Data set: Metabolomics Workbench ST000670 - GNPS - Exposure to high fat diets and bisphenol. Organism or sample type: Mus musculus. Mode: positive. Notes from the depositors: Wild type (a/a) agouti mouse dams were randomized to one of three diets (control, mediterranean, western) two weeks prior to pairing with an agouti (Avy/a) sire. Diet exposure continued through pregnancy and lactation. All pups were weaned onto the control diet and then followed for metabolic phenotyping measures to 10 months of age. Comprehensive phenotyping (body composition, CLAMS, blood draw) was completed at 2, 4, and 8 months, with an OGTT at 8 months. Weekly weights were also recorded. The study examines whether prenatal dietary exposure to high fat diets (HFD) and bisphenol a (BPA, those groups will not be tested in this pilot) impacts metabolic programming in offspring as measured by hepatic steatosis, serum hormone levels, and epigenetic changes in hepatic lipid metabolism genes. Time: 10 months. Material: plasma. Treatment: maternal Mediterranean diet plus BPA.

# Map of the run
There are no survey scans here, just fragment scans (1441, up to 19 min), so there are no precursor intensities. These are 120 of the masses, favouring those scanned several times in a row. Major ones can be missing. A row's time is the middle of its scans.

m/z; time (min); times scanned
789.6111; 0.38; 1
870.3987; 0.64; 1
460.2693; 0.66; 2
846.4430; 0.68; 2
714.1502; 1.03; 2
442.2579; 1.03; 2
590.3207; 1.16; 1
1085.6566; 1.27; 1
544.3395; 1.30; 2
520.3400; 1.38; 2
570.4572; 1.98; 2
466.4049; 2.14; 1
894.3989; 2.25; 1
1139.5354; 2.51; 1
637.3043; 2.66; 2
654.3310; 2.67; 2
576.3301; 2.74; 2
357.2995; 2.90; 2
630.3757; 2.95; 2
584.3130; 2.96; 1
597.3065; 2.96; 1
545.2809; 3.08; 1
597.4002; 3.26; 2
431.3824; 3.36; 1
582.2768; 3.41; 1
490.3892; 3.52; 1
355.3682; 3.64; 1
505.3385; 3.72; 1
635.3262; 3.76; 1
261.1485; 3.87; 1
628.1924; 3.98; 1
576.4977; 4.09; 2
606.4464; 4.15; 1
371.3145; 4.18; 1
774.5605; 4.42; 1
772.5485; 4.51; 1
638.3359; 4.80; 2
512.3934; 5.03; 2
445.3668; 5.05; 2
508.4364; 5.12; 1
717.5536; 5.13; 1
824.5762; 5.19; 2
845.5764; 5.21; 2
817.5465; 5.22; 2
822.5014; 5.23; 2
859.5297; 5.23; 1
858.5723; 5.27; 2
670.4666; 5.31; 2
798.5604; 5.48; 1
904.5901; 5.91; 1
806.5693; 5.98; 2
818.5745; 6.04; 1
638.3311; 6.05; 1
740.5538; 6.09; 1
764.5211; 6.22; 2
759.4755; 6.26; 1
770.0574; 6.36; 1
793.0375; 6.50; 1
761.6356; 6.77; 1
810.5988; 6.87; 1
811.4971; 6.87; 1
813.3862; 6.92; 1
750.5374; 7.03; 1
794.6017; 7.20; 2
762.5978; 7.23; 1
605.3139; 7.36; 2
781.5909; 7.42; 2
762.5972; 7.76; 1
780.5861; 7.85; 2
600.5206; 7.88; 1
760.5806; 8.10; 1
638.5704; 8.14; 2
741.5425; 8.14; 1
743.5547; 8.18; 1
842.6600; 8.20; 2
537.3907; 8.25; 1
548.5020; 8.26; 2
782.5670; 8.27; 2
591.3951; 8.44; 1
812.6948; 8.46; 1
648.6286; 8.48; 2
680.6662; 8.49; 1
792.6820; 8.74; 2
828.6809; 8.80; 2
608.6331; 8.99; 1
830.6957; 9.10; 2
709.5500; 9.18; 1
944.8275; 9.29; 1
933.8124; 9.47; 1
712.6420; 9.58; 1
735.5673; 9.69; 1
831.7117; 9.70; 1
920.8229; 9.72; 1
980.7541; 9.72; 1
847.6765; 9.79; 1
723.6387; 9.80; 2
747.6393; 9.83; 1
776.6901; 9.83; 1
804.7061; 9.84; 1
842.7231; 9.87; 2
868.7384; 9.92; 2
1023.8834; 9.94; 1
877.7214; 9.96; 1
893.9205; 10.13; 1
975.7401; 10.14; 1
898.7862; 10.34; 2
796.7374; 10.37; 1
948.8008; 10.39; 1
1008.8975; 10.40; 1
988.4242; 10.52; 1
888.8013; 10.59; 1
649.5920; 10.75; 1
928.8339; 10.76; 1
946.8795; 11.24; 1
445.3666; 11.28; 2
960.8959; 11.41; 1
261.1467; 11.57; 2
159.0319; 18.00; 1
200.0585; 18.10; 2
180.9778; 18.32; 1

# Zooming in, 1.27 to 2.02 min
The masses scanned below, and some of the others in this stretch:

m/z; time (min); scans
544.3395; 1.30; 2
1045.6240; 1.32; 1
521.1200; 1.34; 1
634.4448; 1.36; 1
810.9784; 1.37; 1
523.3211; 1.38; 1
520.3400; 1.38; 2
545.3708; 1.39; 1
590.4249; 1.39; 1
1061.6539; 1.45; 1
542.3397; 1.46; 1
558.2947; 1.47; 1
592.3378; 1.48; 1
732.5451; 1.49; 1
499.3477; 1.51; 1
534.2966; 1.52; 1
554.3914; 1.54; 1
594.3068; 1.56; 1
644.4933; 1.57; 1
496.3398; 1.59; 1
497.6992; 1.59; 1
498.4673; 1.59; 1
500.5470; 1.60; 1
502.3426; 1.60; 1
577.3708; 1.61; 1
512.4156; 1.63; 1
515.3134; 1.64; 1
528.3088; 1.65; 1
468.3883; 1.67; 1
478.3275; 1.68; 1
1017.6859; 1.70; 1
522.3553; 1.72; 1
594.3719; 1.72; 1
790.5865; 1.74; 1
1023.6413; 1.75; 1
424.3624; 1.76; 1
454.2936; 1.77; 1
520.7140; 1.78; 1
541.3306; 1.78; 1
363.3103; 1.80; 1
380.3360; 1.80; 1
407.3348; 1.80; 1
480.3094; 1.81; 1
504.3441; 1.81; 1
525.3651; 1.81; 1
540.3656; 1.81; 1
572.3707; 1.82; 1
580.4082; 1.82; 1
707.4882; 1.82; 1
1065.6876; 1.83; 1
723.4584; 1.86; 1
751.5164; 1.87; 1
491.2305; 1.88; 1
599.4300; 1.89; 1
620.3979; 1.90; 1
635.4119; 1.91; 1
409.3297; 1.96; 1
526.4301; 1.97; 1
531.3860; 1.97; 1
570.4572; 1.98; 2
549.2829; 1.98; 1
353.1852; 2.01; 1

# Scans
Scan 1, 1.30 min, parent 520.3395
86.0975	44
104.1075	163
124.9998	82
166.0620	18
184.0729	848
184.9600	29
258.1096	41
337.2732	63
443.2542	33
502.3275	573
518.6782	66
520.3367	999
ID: [M+H]+ of LPC 18:2, C26H50NO7P (rule-based lipid annotation).
Peak assignments:
86.0975 C5H12N+
104.1075 C5H14NO+
124.9998 C2H6O4P+
184.0729 C5H15NO4P+
258.1096 C8H21NO6P+
337.2732 C21H37O3+
502.3275 C26H49NO6P+
520.3367 C26H51NO7P+ precursor

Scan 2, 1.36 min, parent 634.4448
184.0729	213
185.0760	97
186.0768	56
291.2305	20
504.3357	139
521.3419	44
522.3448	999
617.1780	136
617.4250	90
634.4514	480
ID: Probably PC 25:1, C33H64NO8P, as [M+H]+.
Peak assignments:
184.0729 C5H15NO4P+
504.3357 C30H49O4P+•
521.3419 C30H50O5P+
522.3448 C30H51O5P+•
634.4514 C33H65NO8P+ precursor

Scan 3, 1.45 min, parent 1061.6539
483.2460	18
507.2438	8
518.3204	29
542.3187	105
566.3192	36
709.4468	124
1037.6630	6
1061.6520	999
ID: Appears at about the same time as scan 1, and the two masses fit one molecule, C26H50NO7P, as [M+H]+ there and [2M+Na]+ here. The ion is then C52H100N2NaO14P2+.

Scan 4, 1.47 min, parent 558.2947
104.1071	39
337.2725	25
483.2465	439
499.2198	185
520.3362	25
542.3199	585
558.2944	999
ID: Ion formula C26H50KNO7P+; adduct and structure open. This ion alone may not settle the call.

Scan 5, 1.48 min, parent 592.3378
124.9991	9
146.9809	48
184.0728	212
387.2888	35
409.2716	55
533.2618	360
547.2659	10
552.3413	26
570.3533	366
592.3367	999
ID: Tentative composition C30H52NNaO7P+. Class: Glycerophospholipids.
Peak assignments:
146.9809 C2H5NaO4P+
533.2618 C27H43NaO7P+
592.3367 C30H52NNaO7P+ precursor

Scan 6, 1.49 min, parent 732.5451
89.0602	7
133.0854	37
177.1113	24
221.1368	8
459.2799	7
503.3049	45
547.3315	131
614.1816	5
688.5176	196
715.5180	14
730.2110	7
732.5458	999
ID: Likely formula C36H74O13 ([M+NH4]+, ion C36H78NO13+). Class: Organooxygen compounds. A better scan would help confirm this.
Possible structures for C36H74O13 [M+NH4]+ (probability):
CCCCCCCCCCCCOCCOCCOCCOCCOCCOCCOCCOCCOCCOCCOCCOCCO, p=28%
CCCCCCCCCCC(C)OCCOCCOCCOCCOCCOCCOCCOCCOCCOCCOCCOCCO (in silico), p=3%
other, p=69%
Peak assignments:
133.0854 C6H13O3+
177.1113 C8H17O4+
503.3049 C22H47O12+
547.3315 C24H51O13+
715.5180 C36H75O13+
732.5458 C36H78NO13+ precursor

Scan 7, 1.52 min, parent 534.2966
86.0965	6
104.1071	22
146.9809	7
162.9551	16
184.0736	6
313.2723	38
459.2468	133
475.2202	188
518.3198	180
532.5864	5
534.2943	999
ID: Tentatively the lipid LPC 16:0 (C24H50NO7P, [M+K]+).

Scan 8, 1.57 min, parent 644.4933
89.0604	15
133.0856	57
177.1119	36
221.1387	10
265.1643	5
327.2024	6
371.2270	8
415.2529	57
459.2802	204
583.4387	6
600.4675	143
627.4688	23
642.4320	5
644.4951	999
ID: Likely formula C32H66O11 ([M+NH4]+, ion C32H70NO11+).
Possible structures for C32H66O11 [M+NH4]+ (probability):
CCCCCCCCCCCCOCCOCCOCCOCCOCCOCCOCCOCCOCCOCCO, p=49%
other, p=51%
Peak assignments:
89.0604 C4H9O2+
133.0856 C6H13O3+
177.1119 C8H17O4+
221.1387 C10H21O5+
415.2529 C18H39O10+
459.2802 C20H43O11+
627.4688 C32H67O11+
644.4951 C32H70NO11+ precursor

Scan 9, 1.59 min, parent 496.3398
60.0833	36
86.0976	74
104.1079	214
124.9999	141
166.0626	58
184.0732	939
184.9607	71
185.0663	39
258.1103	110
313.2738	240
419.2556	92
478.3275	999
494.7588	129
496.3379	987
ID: Elutes with scan 7, and together they fit one molecule, C24H50NO7P, as [M+K]+ there and [M+H]+ here. Level 3: LPC 16:0 | C24H50NO7P | [M+H]+.
Peak assignments:
104.1079 C5H14NO+
124.9999 C2H6O4P+
166.0626 C5H13NO3P+
184.0732 C5H15NO4P+
258.1103 C8H21NO6P+
313.2738 C19H37O3+
419.2556 C21H40O6P+
478.3275 C24H49NO6P+
496.3379 C24H51NO7P+ precursor

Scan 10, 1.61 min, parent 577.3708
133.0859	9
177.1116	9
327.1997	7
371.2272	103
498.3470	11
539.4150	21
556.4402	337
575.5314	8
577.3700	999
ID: Tentative composition C28H58KO9+. This ion alone may not settle the call.

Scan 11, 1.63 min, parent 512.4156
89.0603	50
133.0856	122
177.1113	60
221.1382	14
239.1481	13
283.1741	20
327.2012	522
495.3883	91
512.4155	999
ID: Likely formula C26H54O8 ([M+NH4]+, ion C26H58NO8+).
Possible structures for C26H54O8 [M+NH4]+ (probability):
Dodecylheptaglycol, CCCCCCCCCCCCOCCOCCOCCOCCOCCOCCOCCO, p=18%
CCCCCCCCCCC(C)OCCOCCOCCOCCOCCOCCOCCO (in silico), p=7%
CCCCCCCC(CCCC)OCCOCCOCCOCCOCCOCCOCCO, p=6%
other, p=69%
Peak assignments:
89.0603 C4H9O2+
133.0856 C6H13O3+
177.1113 C8H17O4+
327.2012 C14H31O8+
495.3883 C26H55O8+
512.4155 C26H58NO8+ precursor

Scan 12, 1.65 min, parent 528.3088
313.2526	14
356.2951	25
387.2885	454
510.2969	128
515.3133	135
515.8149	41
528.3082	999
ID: LPE 22:5, C27H46NO7P, [M+H]+; lysophosphatidylethanolamine by its class-specific fragments.
Peak assignments:
356.2951 C24H38NO+
387.2885 C25H39O3+
510.2969 C27H45NO6P+
528.3082 C27H47NO7P+ precursor

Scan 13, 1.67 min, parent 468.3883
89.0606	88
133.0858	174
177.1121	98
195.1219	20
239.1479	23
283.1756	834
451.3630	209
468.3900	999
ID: Likely formula C24H50O7 ([M+NH4]+, ion C24H54NO7+).
Possible structures for C24H50O7 [M+NH4]+ (probability):
Hexaethylene glycol monododecyl ether, CCCCCCCCCCCCOCCOCCOCCOCCOCCOCCO, p=45%
CCCCCCCCCCC(C)OCCOCCOCCOCCOCCOCCO (in silico), p=4%
CCCCCCCC(CCCC)OCCOCCOCCOCCOCCOCCO, p=3%
other, p=48%
Peak assignments:
283.1756 C12H27O7+
451.3630 C24H51O7+
468.3900 C24H54NO7+ precursor

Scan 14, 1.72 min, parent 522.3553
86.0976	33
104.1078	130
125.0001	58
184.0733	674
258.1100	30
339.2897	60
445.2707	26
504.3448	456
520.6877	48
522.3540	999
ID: Level 3: LPC 18:1 | C26H52NO7P | [M+H]+.
Peak assignments:
104.1078 C5H14NO+
125.0001 C2H6O4P+
184.0733 C5H15NO4P+
258.1100 C8H21NO6P+
339.2897 C21H39O3+
504.3448 C26H51NO6P+
522.3540 C26H53NO7P+ precursor

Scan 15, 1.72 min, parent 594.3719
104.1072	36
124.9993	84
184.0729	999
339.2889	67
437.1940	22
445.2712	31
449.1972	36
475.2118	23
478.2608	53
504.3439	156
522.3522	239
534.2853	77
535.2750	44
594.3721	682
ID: No confident formula. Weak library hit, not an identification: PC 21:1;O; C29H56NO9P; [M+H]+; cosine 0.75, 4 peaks.

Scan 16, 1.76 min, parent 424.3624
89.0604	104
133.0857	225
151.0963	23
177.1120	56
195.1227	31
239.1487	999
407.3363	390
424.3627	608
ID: Likely Laureth-5, CCCCCCCCCCCCOCCOCCOCCOCCOCCO or a close isomer (C22H46O6, [M+NH4]+). Class: Organooxygen compounds.
Peak assignments:
239.1487 C10H23O6+
407.3363 C22H47O6+
424.3627 C22H50NO6+ precursor

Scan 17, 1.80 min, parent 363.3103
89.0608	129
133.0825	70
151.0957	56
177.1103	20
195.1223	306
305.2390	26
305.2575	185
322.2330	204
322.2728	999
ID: Tentative composition C20H43O5+.

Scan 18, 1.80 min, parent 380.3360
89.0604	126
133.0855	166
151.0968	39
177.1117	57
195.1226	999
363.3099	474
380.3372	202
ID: Likely 3,6,9,12-Tetraoxatetracosan-1-ol, CCCCCCCCCCCCOCCOCCOCCOCCO or a close isomer (C20H42O5, [M+NH4]+). Class: Organooxygen compounds.
Peak assignments:
195.1226 C8H19O5+
363.3099 C20H43O5+
380.3372 C20H46NO5+ precursor

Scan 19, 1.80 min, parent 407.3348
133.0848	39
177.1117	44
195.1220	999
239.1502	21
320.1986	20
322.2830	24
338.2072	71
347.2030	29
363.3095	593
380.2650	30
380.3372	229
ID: Comes out with scan 16, and the two masses fit one molecule, C22H46O6, as [M+NH4]+ there and [M+H]+ here. [M+H]+ of C22H46O6; a weak lead is Laureth-5, CCCCCCCCCCCCOCCOCCOCCOCCOCCO or something close to it. Class: Organooxygen compounds.
Peak assignments:
195.1220 C8H19O5+
363.3095 C20H43O5+

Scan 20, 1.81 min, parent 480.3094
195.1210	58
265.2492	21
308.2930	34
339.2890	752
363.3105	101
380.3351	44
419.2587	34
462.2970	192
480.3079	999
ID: Fragments are those of a lysophosphatidylethanolamine. Mass fits LPE 18:1, C23H46NO7P, as [M+H]+.
Peak assignments:
308.2930 C20H38NO+
339.2890 C21H39O3+
419.2587 C21H40O6P+
462.2970 C23H45NO6P+
480.3079 C23H47NO7P+ precursor

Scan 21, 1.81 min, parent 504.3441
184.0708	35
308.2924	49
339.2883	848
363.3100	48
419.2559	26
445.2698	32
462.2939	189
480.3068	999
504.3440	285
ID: Ion formula C26H51NO6P+; adduct and structure open. This ion alone may not settle the call.

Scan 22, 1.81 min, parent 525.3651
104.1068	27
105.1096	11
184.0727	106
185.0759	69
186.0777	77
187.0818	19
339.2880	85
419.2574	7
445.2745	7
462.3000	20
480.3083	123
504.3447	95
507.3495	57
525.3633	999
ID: Precursor loses C2H7N to 480.3083. Fragments with one fitting formula: 104.1068 C5H14NO+. No confident formula. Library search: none.

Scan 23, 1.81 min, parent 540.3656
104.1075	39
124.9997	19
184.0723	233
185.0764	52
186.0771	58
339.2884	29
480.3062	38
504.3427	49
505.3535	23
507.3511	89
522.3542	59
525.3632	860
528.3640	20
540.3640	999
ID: Ion formula C26H55NO8P+; adduct and structure open.

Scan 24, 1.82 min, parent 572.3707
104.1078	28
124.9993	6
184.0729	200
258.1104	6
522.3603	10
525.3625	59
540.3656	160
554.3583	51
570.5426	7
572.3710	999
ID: [M+H]+ of LPC 22:4, C30H54NO7P (rule-based lipid annotation).
Peak assignments:
104.1078 C5H14NO+
184.0729 C5H15NO4P+
554.3583 C30H53NO6P+
572.3710 C30H55NO7P+ precursor

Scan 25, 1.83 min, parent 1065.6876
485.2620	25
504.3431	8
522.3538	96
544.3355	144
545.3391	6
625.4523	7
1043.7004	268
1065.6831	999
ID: Tentative composition C52H104N2NaO14P2+. This ion alone may not settle the call.

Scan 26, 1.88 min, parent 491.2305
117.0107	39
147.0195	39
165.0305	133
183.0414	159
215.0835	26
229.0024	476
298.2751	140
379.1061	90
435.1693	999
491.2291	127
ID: Tentative composition C23H41O7P2+.
Peak assignments:
165.0305 C5H10O4P+
229.0024 C5H11O6P2+
379.1061 C15H25O7P2+
435.1693 C19H33O7P2+
491.2291 C23H41O7P2+ precursor

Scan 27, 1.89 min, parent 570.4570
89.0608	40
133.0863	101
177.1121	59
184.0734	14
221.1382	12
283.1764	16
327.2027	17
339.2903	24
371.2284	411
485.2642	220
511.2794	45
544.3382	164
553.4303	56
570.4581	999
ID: Likely formula C29H60O9 ([M+NH4]+, ion C29H64NO9+).
Possible structures for C29H60O9 [M+NH4]+ (probability):
CCCCCCCCCCCC(C)OCCOCCOCCOCCOCCOCCOCCOCCO, p=23%
CCCCCCCCCCCCCOCCOCCOCCOCCOCCOCCOCCOCCO, p=6%
CCCCCCC(CCCCCC)OCCOCCOCCOCCOCCOCCOCCOCCO (in silico), p=3%
other, p=68%
Peak assignments:
89.0608 C4H9O2+
133.0863 C6H13O3+
177.1121 C8H17O4+
327.2027 C14H31O8+
371.2284 C16H35O9+
553.4303 C29H61O9+
570.4581 C29H64NO9+ precursor

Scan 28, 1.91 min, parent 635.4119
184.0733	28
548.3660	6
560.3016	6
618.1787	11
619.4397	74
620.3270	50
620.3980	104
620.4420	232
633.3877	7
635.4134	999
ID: Tentative composition C31H64KO10+. This ion alone may not settle the call.

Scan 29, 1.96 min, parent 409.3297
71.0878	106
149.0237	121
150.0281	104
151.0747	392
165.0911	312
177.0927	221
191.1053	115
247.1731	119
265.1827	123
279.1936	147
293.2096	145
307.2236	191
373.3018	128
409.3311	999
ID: No confident formula. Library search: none.

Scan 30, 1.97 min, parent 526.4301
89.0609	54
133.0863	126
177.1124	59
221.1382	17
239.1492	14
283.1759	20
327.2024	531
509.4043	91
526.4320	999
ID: Likely formula C27H56O8 ([M+NH4]+, ion C27H60NO8+). Class: Organooxygen compounds.
Peak assignments:
327.2024 C14H31O8+
509.4043 C27H57O8+
526.4320 C27H60NO8+ precursor

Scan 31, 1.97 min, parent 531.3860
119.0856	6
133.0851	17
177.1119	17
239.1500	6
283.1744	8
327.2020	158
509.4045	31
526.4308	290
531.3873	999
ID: Elutes with scan 30, and together they fit one molecule, C27H56O8, as [M+NH4]+ there and [M+Na]+ here. So this ion is probably C27H56NaO8+.

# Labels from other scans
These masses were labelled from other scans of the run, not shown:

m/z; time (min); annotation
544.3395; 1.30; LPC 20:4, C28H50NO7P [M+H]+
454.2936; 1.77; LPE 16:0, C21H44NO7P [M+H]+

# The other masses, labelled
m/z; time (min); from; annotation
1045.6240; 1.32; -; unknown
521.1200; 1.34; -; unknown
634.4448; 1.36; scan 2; likely PC 25:1, C33H64NO8P [M+H]+
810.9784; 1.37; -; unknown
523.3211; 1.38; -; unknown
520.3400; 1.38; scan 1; LPC 18:2, C26H50NO7P [M+H]+
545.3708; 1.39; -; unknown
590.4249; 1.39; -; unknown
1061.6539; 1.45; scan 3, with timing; probably [2M+Na]+ of the molecule that gives 520.3400 (LPC 18:2)
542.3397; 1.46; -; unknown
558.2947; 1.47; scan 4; probably C26H50KNO7P+
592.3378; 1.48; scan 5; tentatively C30H52NNaO7P+
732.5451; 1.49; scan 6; probably C36H74O13 [M+NH4]+
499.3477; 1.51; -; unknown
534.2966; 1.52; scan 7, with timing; probably [M+K]+ of the molecule that gives 496.3398 (LPC 16:0)
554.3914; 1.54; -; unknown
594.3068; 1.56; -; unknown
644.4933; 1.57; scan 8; probably C32H66O11 [M+NH4]+
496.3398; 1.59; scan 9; LPC 16:0, C24H50NO7P [M+H]+
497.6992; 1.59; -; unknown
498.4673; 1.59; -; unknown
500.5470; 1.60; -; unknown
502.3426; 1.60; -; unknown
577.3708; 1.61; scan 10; tentatively C28H58KO9+
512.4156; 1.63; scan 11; probably C26H54O8 [M+NH4]+
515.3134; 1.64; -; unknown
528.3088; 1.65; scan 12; LPE 22:5, C27H46NO7P [M+H]+
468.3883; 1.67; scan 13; probably C24H50O7 [M+NH4]+
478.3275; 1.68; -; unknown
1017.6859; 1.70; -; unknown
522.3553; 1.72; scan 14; LPC 18:1, C26H52NO7P [M+H]+
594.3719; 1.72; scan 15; unknown
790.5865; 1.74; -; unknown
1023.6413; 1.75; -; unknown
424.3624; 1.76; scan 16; likely Laureth-5 or an isomer, C22H46O6 [M+NH4]+, usually a lab contaminant
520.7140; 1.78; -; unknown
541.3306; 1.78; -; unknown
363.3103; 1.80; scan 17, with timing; probably [M+H]+ of the molecule that gives 380.3360 (likely 3,6,9,12-Tetraoxatetracosan-1-ol or an isomer), usually a lab contaminant
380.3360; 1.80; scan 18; likely 3,6,9,12-Tetraoxatetracosan-1-ol or an isomer, C20H42O5 [M+NH4]+, usually a lab contaminant
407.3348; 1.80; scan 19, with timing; probably [M+H]+ of the molecule that gives 424.3624 (likely Laureth-5 or an isomer), usually a lab contaminant
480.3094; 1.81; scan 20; LPE 18:1, C23H46NO7P [M+H]+
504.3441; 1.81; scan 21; probably C26H51NO6P+
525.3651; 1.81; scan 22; unknown
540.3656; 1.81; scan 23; probably C26H55NO8P+
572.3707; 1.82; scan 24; LPC 22:4, C30H54NO7P [M+H]+
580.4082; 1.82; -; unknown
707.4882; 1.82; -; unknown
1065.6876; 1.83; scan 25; tentatively C52H104N2NaO14P2+
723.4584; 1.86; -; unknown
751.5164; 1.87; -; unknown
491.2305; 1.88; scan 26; tentatively C23H41O7P2+
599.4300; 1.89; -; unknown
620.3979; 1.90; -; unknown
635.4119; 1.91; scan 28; tentatively C31H64KO10+
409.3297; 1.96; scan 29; unknown
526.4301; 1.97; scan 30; probably C27H56O8 [M+NH4]+, in a PEG-type series, so probably a contaminant
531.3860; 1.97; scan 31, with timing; probably [M+Na]+ of the molecule that gives 526.4301 (C27H56O8), in a PEG-type series, so probably a contaminant
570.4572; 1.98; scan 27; probably C29H60O9 [M+NH4]+, in a PEG-type series, so probably a contaminant
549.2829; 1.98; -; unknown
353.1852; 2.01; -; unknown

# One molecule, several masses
- At 1.38 min, 2 masses probably come from one molecule, LPC 18:2 (C26H50NO7P): 520.3400 [M+H]+ and 1061.6539 [2M+Na]+.
- At 1.59 min, 2 masses probably come from one molecule, LPC 16:0 (C24H50NO7P): 496.3398 [M+H]+ and 534.2966 [M+K]+.
- At 1.76 min, 2 masses probably come from one molecule, likely Laureth-5 or an isomer (C22H46O6), usually a lab contaminant: 424.3624 [M+NH4]+ and 407.3348 [M+H]+.
- At 1.80 min, 2 masses probably come from one molecule, likely 3,6,9,12-Tetraoxatetracosan-1-ol or an isomer (C20H42O5), usually a lab contaminant: 380.3360 [M+NH4]+ and 363.3103 [M+H]+.
- At 1.97 min, 2 masses probably come from one molecule, C27H56O8, in a PEG-type series, so probably a contaminant: 526.4301 [M+NH4]+ and 531.3860 [M+Na]+.